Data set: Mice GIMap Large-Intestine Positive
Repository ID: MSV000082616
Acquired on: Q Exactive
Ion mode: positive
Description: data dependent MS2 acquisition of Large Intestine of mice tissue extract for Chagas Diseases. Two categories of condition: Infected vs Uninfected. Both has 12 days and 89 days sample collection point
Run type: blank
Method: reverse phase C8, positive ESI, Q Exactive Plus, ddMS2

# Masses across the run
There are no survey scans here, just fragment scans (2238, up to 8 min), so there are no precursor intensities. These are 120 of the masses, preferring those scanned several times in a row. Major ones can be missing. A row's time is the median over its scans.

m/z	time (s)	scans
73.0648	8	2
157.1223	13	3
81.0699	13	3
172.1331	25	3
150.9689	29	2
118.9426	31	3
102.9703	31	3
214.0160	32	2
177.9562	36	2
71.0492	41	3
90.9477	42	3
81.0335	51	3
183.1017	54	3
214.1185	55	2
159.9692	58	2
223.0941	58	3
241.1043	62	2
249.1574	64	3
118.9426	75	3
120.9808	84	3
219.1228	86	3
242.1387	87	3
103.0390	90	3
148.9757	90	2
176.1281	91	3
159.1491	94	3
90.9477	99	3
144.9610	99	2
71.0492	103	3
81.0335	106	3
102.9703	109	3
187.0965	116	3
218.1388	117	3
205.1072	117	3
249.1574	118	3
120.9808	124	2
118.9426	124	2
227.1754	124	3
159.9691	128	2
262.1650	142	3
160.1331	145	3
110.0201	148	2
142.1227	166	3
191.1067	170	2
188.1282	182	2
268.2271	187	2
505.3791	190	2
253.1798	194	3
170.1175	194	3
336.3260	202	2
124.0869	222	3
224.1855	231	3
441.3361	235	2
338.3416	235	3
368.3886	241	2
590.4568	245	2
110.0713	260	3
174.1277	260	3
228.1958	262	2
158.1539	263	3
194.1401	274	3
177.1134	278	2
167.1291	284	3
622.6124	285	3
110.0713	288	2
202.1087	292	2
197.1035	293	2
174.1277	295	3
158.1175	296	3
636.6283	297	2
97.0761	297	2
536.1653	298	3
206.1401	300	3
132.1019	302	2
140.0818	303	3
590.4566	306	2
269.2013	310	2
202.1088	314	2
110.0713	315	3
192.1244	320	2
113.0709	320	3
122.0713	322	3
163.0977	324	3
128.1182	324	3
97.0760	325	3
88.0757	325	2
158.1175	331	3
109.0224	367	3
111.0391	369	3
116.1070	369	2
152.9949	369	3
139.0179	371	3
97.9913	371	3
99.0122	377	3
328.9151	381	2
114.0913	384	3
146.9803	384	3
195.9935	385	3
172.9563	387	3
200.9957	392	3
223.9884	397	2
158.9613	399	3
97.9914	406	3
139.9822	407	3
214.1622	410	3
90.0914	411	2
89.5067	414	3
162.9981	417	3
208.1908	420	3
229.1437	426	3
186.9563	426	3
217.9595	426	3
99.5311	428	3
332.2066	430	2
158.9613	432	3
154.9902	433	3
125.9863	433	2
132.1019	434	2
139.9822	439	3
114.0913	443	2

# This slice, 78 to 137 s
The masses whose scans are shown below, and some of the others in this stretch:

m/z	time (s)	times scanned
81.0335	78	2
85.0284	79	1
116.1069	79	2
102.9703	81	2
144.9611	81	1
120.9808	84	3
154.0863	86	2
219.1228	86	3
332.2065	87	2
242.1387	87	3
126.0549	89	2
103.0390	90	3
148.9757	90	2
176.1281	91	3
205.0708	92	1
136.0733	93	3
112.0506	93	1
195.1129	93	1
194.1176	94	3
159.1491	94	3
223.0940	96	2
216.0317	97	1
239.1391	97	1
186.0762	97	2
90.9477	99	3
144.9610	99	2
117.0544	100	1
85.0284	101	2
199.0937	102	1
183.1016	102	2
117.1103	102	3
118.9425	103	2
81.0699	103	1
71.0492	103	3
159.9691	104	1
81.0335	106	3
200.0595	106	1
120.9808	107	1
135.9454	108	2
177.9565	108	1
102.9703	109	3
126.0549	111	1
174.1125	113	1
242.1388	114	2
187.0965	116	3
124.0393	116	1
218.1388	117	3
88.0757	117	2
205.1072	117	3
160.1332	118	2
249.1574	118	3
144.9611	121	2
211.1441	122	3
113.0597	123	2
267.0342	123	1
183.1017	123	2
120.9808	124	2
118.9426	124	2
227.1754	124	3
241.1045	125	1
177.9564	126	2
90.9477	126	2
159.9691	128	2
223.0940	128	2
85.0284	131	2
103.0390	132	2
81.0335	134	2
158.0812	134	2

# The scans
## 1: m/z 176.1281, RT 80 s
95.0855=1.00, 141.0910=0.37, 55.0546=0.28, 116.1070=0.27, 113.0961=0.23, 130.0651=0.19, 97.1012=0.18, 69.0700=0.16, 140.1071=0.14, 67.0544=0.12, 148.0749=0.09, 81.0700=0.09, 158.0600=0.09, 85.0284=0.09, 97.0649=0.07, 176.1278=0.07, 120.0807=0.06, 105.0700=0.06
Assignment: The ion is C8H18NO3+. Estimated probability 1.00.
Annotated peaks:
m/z 176.1278 C8H18NO3+ (precursor)
m/z 141.0910 C8H13O2+
m/z 113.0961 C7H13O+
m/z 105.0700 C8H9+
m/z 97.1012 C7H13+
m/z 97.0649 C6H9O+
m/z 95.0855 C7H11+
m/z 85.0284 C4H5O2+
m/z 81.0700 C6H9+
m/z 69.0700 C5H9+
m/z 67.0544 C5H7+
m/z 55.0546 C4H7+

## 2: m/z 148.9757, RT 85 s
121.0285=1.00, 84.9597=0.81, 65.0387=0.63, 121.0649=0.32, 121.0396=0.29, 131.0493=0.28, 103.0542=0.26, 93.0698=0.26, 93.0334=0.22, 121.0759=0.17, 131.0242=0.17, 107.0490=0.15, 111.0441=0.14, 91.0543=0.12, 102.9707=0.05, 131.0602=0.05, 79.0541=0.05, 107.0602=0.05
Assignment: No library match. No confident formula. Precursor loses CH2O2 + H2O to 84.9597.

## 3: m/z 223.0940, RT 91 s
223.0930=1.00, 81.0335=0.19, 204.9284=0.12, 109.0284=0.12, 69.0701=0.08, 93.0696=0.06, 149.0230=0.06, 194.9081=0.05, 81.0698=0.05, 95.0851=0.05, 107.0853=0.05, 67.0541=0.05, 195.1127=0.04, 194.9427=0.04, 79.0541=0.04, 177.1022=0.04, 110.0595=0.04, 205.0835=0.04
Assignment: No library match. No confident formula. Precursor loses H2O to 205.0835. Fragments with one fitting formula: 149.0230 C8H5O3+, 107.0853 C8H11+, 95.0851 C7H11+, 93.0696 C7H9+, 81.0698 C6H9+, 81.0335 C5H5O+, 79.0541 C6H7+, 69.0701 C5H9+, 67.0541 C5H7+.

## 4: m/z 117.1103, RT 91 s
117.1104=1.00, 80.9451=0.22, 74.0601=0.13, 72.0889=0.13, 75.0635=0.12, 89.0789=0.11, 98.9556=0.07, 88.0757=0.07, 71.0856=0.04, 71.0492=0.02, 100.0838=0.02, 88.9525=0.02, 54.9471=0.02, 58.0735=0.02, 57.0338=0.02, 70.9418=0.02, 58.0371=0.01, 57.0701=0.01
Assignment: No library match. No confident formula. Precursor loses C2H4 to 89.0789, C3H6 to 75.0635, CH3NO to 72.0889.

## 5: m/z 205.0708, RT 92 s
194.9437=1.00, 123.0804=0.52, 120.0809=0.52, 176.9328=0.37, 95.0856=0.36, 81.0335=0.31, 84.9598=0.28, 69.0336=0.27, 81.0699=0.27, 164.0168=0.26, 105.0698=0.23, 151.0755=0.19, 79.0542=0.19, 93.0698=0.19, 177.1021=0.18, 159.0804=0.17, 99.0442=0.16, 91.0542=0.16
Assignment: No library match. No confident formula. Fragments with one fitting formula: 151.0755 C9H11O2+, 99.0442 C5H7O2+, 81.0335 C5H5O+, 69.0336 C4H5O+.

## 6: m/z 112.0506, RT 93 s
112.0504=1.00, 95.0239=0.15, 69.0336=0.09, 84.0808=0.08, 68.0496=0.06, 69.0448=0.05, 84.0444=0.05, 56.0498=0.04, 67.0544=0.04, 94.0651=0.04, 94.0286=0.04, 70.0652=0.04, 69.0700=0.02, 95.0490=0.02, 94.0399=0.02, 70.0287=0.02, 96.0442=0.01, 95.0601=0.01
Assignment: [M+H]+ of C4H5N3O; best candidate, uncertain: Cytosine, N=c1ccnc(O)[nH]1.

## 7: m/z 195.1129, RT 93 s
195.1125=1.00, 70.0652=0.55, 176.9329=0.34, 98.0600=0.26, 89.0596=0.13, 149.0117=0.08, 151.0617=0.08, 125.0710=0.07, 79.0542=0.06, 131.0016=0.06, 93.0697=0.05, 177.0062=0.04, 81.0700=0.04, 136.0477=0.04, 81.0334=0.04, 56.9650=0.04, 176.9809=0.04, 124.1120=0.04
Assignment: The ion is C10H15N2O2+. Estimated probability 0.95.
Annotated peaks:
m/z 195.1125 C10H15N2O2+ (precursor)
m/z 125.0710 C6H9N2O+
m/z 124.1120 C8H14N+
m/z 98.0600 C5H8NO+
m/z 93.0697 C7H9+
m/z 81.0700 C6H9+
m/z 81.0334 C5H5O+
m/z 79.0542 C6H7+
m/z 70.0652 C4H8N+
Ranked candidates for C10H14N2O2 [M+H]+:
O=C1C2CCCN2C(=O)C2CCCN12 38%
6-(3-methyl-5-oxo-2H-pyrrol-1-yl)piperidin-2-one, CC1=CC(=O)N(C2CCCC(=O)N2)C1 3%
not listed 59%

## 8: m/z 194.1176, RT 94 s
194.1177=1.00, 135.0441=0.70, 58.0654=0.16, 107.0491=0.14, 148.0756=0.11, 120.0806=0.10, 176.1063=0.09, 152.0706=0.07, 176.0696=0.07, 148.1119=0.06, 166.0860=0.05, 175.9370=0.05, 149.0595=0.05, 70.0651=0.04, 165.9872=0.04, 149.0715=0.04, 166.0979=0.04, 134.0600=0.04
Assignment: The ion is C11H16NO2+. Estimated probability 0.99.
Annotated peaks:
m/z 194.1177 C11H16NO2+ (precursor)
m/z 176.1063 C11H14NO+
m/z 166.0860 C9H12NO2+
m/z 152.0706 C8H10NO2+
m/z 149.0595 C9H9O2+
m/z 148.1119 C10H14N+
m/z 148.0756 C9H10NO+
m/z 135.0441 C8H7O2+
m/z 134.0600 C8H8NO+
m/z 120.0806 C8H10N+
m/z 107.0491 C7H7O+
m/z 70.0651 C4H8N+
m/z 58.0654 C3H8N+

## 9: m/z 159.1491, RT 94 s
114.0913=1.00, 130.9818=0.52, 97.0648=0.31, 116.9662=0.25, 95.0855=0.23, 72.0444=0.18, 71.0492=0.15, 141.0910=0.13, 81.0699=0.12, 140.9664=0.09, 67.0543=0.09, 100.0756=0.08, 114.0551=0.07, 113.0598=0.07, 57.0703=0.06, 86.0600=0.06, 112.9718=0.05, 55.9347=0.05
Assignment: Ion C8H19N2O+, likely [M+H]+ of C8H18N2O; structure open. Estimated probability 0.76.
Annotated peaks:
m/z 114.0913 C6H12NO+
m/z 100.0756 C5H10NO+
m/z 95.0855 C7H11+
m/z 86.0600 C4H8NO+
m/z 81.0699 C6H9+
m/z 72.0444 C3H6NO+
m/z 71.0492 C4H7O+
m/z 67.0543 C5H7+
m/z 57.0703 C4H9+

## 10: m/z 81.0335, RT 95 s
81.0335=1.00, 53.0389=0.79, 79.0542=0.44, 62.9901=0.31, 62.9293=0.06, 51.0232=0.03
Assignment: The ion is C5H5O+. Estimated probability 0.97.
Annotated peaks:
m/z 81.0335 C5H5O+ (precursor)
m/z 53.0389 C4H5+
m/z 51.0232 C4H3+

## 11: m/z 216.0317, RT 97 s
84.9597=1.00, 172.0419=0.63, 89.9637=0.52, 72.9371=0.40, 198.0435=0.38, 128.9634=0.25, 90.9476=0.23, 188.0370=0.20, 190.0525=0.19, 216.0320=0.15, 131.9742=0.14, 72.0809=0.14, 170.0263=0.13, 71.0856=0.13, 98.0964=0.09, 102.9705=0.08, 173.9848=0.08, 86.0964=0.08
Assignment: Probably not a sample metabolite as such: iron adduct ion, FeC7H14NO3+. Estimated probability 0.91.

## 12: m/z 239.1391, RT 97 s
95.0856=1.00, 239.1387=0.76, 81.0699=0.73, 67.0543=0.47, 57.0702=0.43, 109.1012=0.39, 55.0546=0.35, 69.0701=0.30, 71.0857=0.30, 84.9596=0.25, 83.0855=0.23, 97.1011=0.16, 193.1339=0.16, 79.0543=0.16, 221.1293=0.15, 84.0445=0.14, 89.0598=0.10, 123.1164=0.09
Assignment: Likely Secobarbital, C=CCC1(C(C)CCC)C(O)=NC(=O)N=C1O (C12H18N2O3, [M+H]+). Estimated probability 0.78.
Annotated peaks:
m/z 239.1387 C12H19N2O3+ (precursor)
m/z 221.1293 C12H17N2O2+
m/z 193.1339 C11H17N2O+
m/z 123.1164 C9H15+
m/z 109.1012 C8H13+
m/z 97.1011 C7H13+
m/z 95.0856 C7H11+
m/z 84.0445 C4H6NO+
m/z 83.0855 C6H11+
m/z 81.0699 C6H9+
m/z 79.0543 C6H7+
m/z 71.0857 C5H11+
m/z 69.0701 C5H9+
m/z 67.0543 C5H7+
m/z 57.0702 C4H9+
m/z 55.0546 C4H7+
Ranked candidates for C12H18N2O3 [M+H]+:
Secobarbital, C=CCC1(C(C)CCC)C(O)=NC(=O)N=C1O 78%
CCC1(C(C)=CC(C)C)C(=O)NC(=O)NC1=O 5%
not listed 17%

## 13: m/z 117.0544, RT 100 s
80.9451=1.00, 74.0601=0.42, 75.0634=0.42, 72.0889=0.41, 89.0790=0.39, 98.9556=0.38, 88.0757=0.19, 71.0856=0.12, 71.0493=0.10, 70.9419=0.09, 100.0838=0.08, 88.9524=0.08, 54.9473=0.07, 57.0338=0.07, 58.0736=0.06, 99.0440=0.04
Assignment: The ion is C5H9O3+. May be an in-source fragment.

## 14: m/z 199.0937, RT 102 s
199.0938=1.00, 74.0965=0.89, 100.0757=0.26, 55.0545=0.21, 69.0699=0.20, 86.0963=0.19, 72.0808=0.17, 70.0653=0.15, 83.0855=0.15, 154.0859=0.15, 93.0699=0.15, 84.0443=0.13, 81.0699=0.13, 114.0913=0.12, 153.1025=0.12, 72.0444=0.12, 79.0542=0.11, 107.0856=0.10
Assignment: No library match. No confident formula. Fragments with one fitting formula: 154.0859 C8H12NO2+, 153.1025 C8H13N2O+, 83.0855 C6H11+, 70.0653 C4H8N+, 69.0699 C5H9+, 55.0545 C4H7+.

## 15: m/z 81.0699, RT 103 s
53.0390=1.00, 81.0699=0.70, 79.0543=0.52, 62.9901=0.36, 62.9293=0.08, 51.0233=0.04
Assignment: The ion is C6H9+. Estimated probability 0.93.
Annotated peaks:
m/z 81.0699 C6H9+ (precursor)
m/z 53.0390 C4H5+
m/z 51.0233 C4H3+
Ranked candidates for C6H10O [M+H-H2O]+:
Methylpentynol, C#CC(C)(O)CC 25%
not listed 75%

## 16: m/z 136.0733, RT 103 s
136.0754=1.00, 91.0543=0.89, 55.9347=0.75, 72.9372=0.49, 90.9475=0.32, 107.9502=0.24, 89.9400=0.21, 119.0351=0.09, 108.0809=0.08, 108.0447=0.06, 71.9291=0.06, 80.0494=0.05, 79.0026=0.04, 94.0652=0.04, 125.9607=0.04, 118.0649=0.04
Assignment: The ion is C8H10NO+.

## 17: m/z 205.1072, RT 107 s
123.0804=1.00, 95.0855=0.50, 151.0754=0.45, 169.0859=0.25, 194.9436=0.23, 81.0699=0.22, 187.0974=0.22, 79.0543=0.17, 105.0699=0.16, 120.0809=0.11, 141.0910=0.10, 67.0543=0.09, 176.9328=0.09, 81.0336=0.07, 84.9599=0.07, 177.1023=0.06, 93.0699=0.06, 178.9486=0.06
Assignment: Formula C9H16O5 ([M+H]+), rings plus double bonds: 2. No structure assigned.
Annotated peaks:
m/z 187.0974 C9H15O4+
m/z 169.0859 C9H13O3+
m/z 151.0754 C9H11O2+
m/z 141.0910 C8H13O2+
m/z 123.0804 C8H11O+
m/z 105.0699 C8H9+
m/z 95.0855 C7H11+
m/z 93.0699 C7H9+
m/z 81.0699 C6H9+
m/z 81.0336 C5H5O+
m/z 79.0543 C6H7+
m/z 67.0543 C5H7+

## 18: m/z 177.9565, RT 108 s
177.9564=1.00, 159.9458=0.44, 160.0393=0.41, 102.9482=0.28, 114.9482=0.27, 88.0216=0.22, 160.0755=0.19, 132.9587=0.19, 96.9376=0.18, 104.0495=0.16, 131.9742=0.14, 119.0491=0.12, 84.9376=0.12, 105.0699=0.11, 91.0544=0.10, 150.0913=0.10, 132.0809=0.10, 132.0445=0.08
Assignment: Probably not a sample metabolite as such: iron adduct ion, FeC3H6O5+. Estimated probability 0.88.

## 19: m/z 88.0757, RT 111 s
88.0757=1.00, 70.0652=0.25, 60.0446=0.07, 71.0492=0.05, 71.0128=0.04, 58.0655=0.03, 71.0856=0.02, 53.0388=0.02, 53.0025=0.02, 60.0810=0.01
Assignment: Ion C4H10NO+, likely [M+H]+ of C4H9NO; structure open. A better scan would help confirm this. Estimated probability 0.91.
Annotated peaks:
m/z 88.0757 C4H10NO+ (precursor)
m/z 71.0492 C4H7O+
m/z 70.0652 C4H8N+
m/z 60.0810 C3H10N+
m/z 60.0446 C2H6NO+
m/z 58.0655 C3H8N+
m/z 53.0388 C4H5+
Ranked candidates for C4H9NO [M+H]+:
2-(1-Aziridinyl)ethanol, OCCN1CC1 8%
pyrrolidin-3-ol, OC1CCNC1 4%
not listed 88%

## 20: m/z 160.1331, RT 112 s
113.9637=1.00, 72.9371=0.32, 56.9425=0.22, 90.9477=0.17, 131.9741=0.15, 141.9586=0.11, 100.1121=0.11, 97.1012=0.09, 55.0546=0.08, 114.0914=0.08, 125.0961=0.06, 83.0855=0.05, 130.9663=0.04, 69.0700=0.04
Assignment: Tentative composition C8H18NO2+. Some main peaks are unassigned, so the spectrum may be mixed.

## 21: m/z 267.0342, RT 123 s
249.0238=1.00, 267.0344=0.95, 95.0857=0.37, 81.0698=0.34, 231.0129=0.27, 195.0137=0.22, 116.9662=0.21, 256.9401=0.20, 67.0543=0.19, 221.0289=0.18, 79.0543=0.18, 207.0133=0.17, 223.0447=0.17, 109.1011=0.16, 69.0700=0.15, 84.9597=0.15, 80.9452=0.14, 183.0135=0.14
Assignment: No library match. Ranked ion formulas (unconfirmed): C8H11O10+, score 0.89; C14H13Cl2O+, score 0.11. Assuming C8H11O10+: assigned product ions: 249.0238 C8H9O9+, 231.0129 C8H7O8+, 223.0447 C7H11O8+, 221.0289 C7H9O8+, 207.0133 C6H7O8+, 195.0137 C5H7O8+, 183.0135 C4H7O8+, 67.0543 C5H7+. Precursor loses H2O to 249.0238, 2 H2O to 231.0129, CH2O2 to 221.0289, C2H4O2 to 207.0133.

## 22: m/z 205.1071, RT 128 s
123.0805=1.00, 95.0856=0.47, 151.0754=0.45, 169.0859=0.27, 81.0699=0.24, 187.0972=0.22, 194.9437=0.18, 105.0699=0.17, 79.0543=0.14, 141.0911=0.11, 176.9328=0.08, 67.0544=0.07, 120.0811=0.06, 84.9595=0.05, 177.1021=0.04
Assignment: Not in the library, but it fragments like Hydroxysebacic acid (O=C(O)CCCCCCC(O)CC(=O)O) offset by -14.0157 = -CH2. Ion C9H17O5+, neutral C9H16O5. The link is tentative.
Annotated peaks:
m/z 187.0972 C9H15O4+
m/z 169.0859 C9H13O3+
m/z 151.0754 C9H11O2+
m/z 141.0911 C8H13O2+
m/z 123.0805 C8H11O+
m/z 105.0699 C8H9+
m/z 95.0856 C7H11+
m/z 81.0699 C6H9+
m/z 79.0543 C6H7+
m/z 67.0544 C5H7+

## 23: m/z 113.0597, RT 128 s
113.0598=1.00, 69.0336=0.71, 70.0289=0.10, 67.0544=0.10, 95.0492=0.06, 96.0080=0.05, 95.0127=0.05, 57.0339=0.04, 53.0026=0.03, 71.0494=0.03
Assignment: The ion is C6H9O2+. Estimated probability 1.00.
Annotated peaks:
m/z 113.0598 C6H9O2+ (precursor)
m/z 95.0492 C6H7O+
m/z 71.0494 C4H7O+
m/z 69.0336 C4H5O+
m/z 67.0544 C5H7+
m/z 57.0339 C3H5O+
m/z 53.0026 C3HO+

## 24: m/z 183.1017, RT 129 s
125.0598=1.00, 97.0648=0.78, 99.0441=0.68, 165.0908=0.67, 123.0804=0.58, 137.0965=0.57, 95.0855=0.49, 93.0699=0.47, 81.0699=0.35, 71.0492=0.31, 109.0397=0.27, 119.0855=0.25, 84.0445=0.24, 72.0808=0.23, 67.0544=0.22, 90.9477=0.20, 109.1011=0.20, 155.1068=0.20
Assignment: Precursor ion composition C10H15O3+; no structure assigned.
Annotated peaks:
m/z 165.0908 C10H13O2+
m/z 155.1068 C9H15O2+
m/z 137.0965 C9H13O+
m/z 125.0598 C7H9O2+
m/z 123.0804 C8H11O+
m/z 119.0855 C9H11+
m/z 109.1011 C8H13+
m/z 99.0441 C5H7O2+
m/z 97.0648 C6H9O+
m/z 95.0855 C7H11+
m/z 93.0699 C7H9+
m/z 81.0699 C6H9+
m/z 71.0492 C4H7O+
m/z 67.0544 C5H7+

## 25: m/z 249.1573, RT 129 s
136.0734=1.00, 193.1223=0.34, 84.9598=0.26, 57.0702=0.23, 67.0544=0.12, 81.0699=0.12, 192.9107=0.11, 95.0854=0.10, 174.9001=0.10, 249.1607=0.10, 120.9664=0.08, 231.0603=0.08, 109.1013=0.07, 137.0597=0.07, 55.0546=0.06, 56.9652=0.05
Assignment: The ion is C12H22N2NaO2+. Estimated probability 0.95.
Annotated peaks:
m/z 193.1223 C12H17O2+
m/z 137.0597 C8H9O2+
m/z 136.0734 C6H11NNaO+
m/z 109.1013 C8H13+
m/z 95.0854 C7H11+
m/z 81.0699 C6H9+
m/z 67.0544 C5H7+
m/z 57.0702 C4H9+
m/z 55.0546 C4H7+

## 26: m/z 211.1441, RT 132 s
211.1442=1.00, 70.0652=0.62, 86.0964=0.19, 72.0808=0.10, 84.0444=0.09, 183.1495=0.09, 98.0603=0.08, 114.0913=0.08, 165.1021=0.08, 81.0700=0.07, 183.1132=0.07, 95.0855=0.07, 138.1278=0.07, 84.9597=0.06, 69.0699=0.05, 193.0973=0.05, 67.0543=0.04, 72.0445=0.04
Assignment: The ion is C11H19N2O2+. Estimated probability 1.00. Likely class: Carboxylic acids and derivatives.
Annotated peaks:
m/z 211.1442 C11H19N2O2+ (precursor)
m/z 183.1495 C10H19N2O+
m/z 183.1132 C9H15N2O2+
m/z 165.1021 C9H13N2O+
m/z 138.1278 C9H16N+
m/z 114.0913 C6H12NO+
m/z 98.0603 C5H8NO+
m/z 95.0855 C7H11+
m/z 86.0964 C5H12N+
m/z 84.0444 C4H6NO+
m/z 81.0700 C6H9+
m/z 72.0808 C4H10N+
m/z 72.0445 C3H6NO+
m/z 70.0652 C4H8N+
m/z 69.0699 C5H9+
m/z 67.0543 C5H7+

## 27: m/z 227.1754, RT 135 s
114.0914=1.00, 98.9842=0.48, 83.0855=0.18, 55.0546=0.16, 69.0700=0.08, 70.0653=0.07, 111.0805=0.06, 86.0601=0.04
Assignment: The ion is C12H23N2O2+. Estimated probability 0.99.
Annotated peaks:
m/z 114.0914 C6H12NO+
m/z 111.0805 C7H11O+
m/z 86.0601 C4H8NO+
m/z 83.0855 C6H11+
m/z 70.0653 C4H8N+
m/z 69.0700 C5H9+
m/z 55.0546 C4H7+

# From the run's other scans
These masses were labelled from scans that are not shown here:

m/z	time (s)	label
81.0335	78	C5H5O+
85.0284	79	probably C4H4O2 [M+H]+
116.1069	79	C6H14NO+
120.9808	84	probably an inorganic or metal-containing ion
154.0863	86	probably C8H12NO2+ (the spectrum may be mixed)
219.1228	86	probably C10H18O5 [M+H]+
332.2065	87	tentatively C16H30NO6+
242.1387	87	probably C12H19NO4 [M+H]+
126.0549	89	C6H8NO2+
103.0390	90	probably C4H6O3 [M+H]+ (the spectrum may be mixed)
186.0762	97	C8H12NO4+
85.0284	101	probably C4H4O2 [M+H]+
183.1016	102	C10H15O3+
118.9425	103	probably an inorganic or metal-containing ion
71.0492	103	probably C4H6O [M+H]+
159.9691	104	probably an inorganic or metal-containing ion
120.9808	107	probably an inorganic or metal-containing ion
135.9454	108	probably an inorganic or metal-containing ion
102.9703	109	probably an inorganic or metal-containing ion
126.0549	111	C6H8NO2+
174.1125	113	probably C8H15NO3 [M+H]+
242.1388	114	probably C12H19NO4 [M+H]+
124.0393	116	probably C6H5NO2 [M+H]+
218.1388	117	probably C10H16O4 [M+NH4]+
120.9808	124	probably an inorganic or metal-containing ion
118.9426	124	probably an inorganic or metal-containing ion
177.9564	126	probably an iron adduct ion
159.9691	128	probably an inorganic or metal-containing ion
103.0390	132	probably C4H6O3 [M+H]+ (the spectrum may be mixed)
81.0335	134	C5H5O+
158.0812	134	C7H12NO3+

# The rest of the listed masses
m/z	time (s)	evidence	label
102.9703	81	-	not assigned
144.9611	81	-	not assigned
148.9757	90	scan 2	not assigned
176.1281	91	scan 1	C8H18NO3+
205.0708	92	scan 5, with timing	probably [2M+H]+ of the molecule that gives 103.0390 (C4H6O3)
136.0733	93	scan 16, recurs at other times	probably C8H10NO+ (perhaps background, or a peak's tail)
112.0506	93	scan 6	tentatively Cytosine, C4H5N3O [M+H]+
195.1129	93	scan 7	C10H15N2O2+
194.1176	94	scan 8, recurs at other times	C11H16NO2+ (perhaps background, or a peak's tail)
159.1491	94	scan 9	probably C8H18N2O [M+H]+
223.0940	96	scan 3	not assigned
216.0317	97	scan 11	probably an iron adduct ion
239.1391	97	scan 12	likely Secobarbital, C12H18N2O3 [M+H]+
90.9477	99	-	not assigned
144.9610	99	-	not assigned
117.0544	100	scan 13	probably C5H9O3+
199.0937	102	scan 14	not assigned
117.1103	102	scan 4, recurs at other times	not assigned (perhaps background, or a peak's tail)
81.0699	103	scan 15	C6H9+
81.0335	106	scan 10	C5H5O+
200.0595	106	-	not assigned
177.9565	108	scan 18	probably an iron adduct ion
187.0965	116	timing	probably [M+H-H2O]+ of the molecule that gives 205.1072 (C9H16O5)
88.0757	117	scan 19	probably C4H9NO [M+H]+
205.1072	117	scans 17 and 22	probably C9H16O5 [M+H]+
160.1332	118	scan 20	tentatively C8H18NO2+ (the spectrum may be mixed)
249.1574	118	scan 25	C12H22N2NaO2+
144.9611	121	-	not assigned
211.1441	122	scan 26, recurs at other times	C11H19N2O2+ (perhaps background, or a peak's tail)
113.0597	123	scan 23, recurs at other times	C6H9O2+ (perhaps background, or a peak's tail)
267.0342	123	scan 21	not assigned
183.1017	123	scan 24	C10H15O3+
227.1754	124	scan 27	C12H23N2O2+
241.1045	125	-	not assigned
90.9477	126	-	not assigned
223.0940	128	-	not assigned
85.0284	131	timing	probably [M+H-H2O]+ of the molecule that gives 103.0390 (C4H6O3)

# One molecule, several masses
- At 90 s, 2 masses probably come from one molecule, C4H6O3: 103.0390 [M+H]+ and 205.0708 [2M+H]+.
- At 117 s, 2 masses probably come from one molecule, C9H16O5: 205.1072 [M+H]+ and 187.0965 [M+H-H2O]+.
- At 132 s, 2 masses probably come from one molecule, C4H6O3: 103.0390 [M+H]+ and 85.0284 [M+H-H2O]+.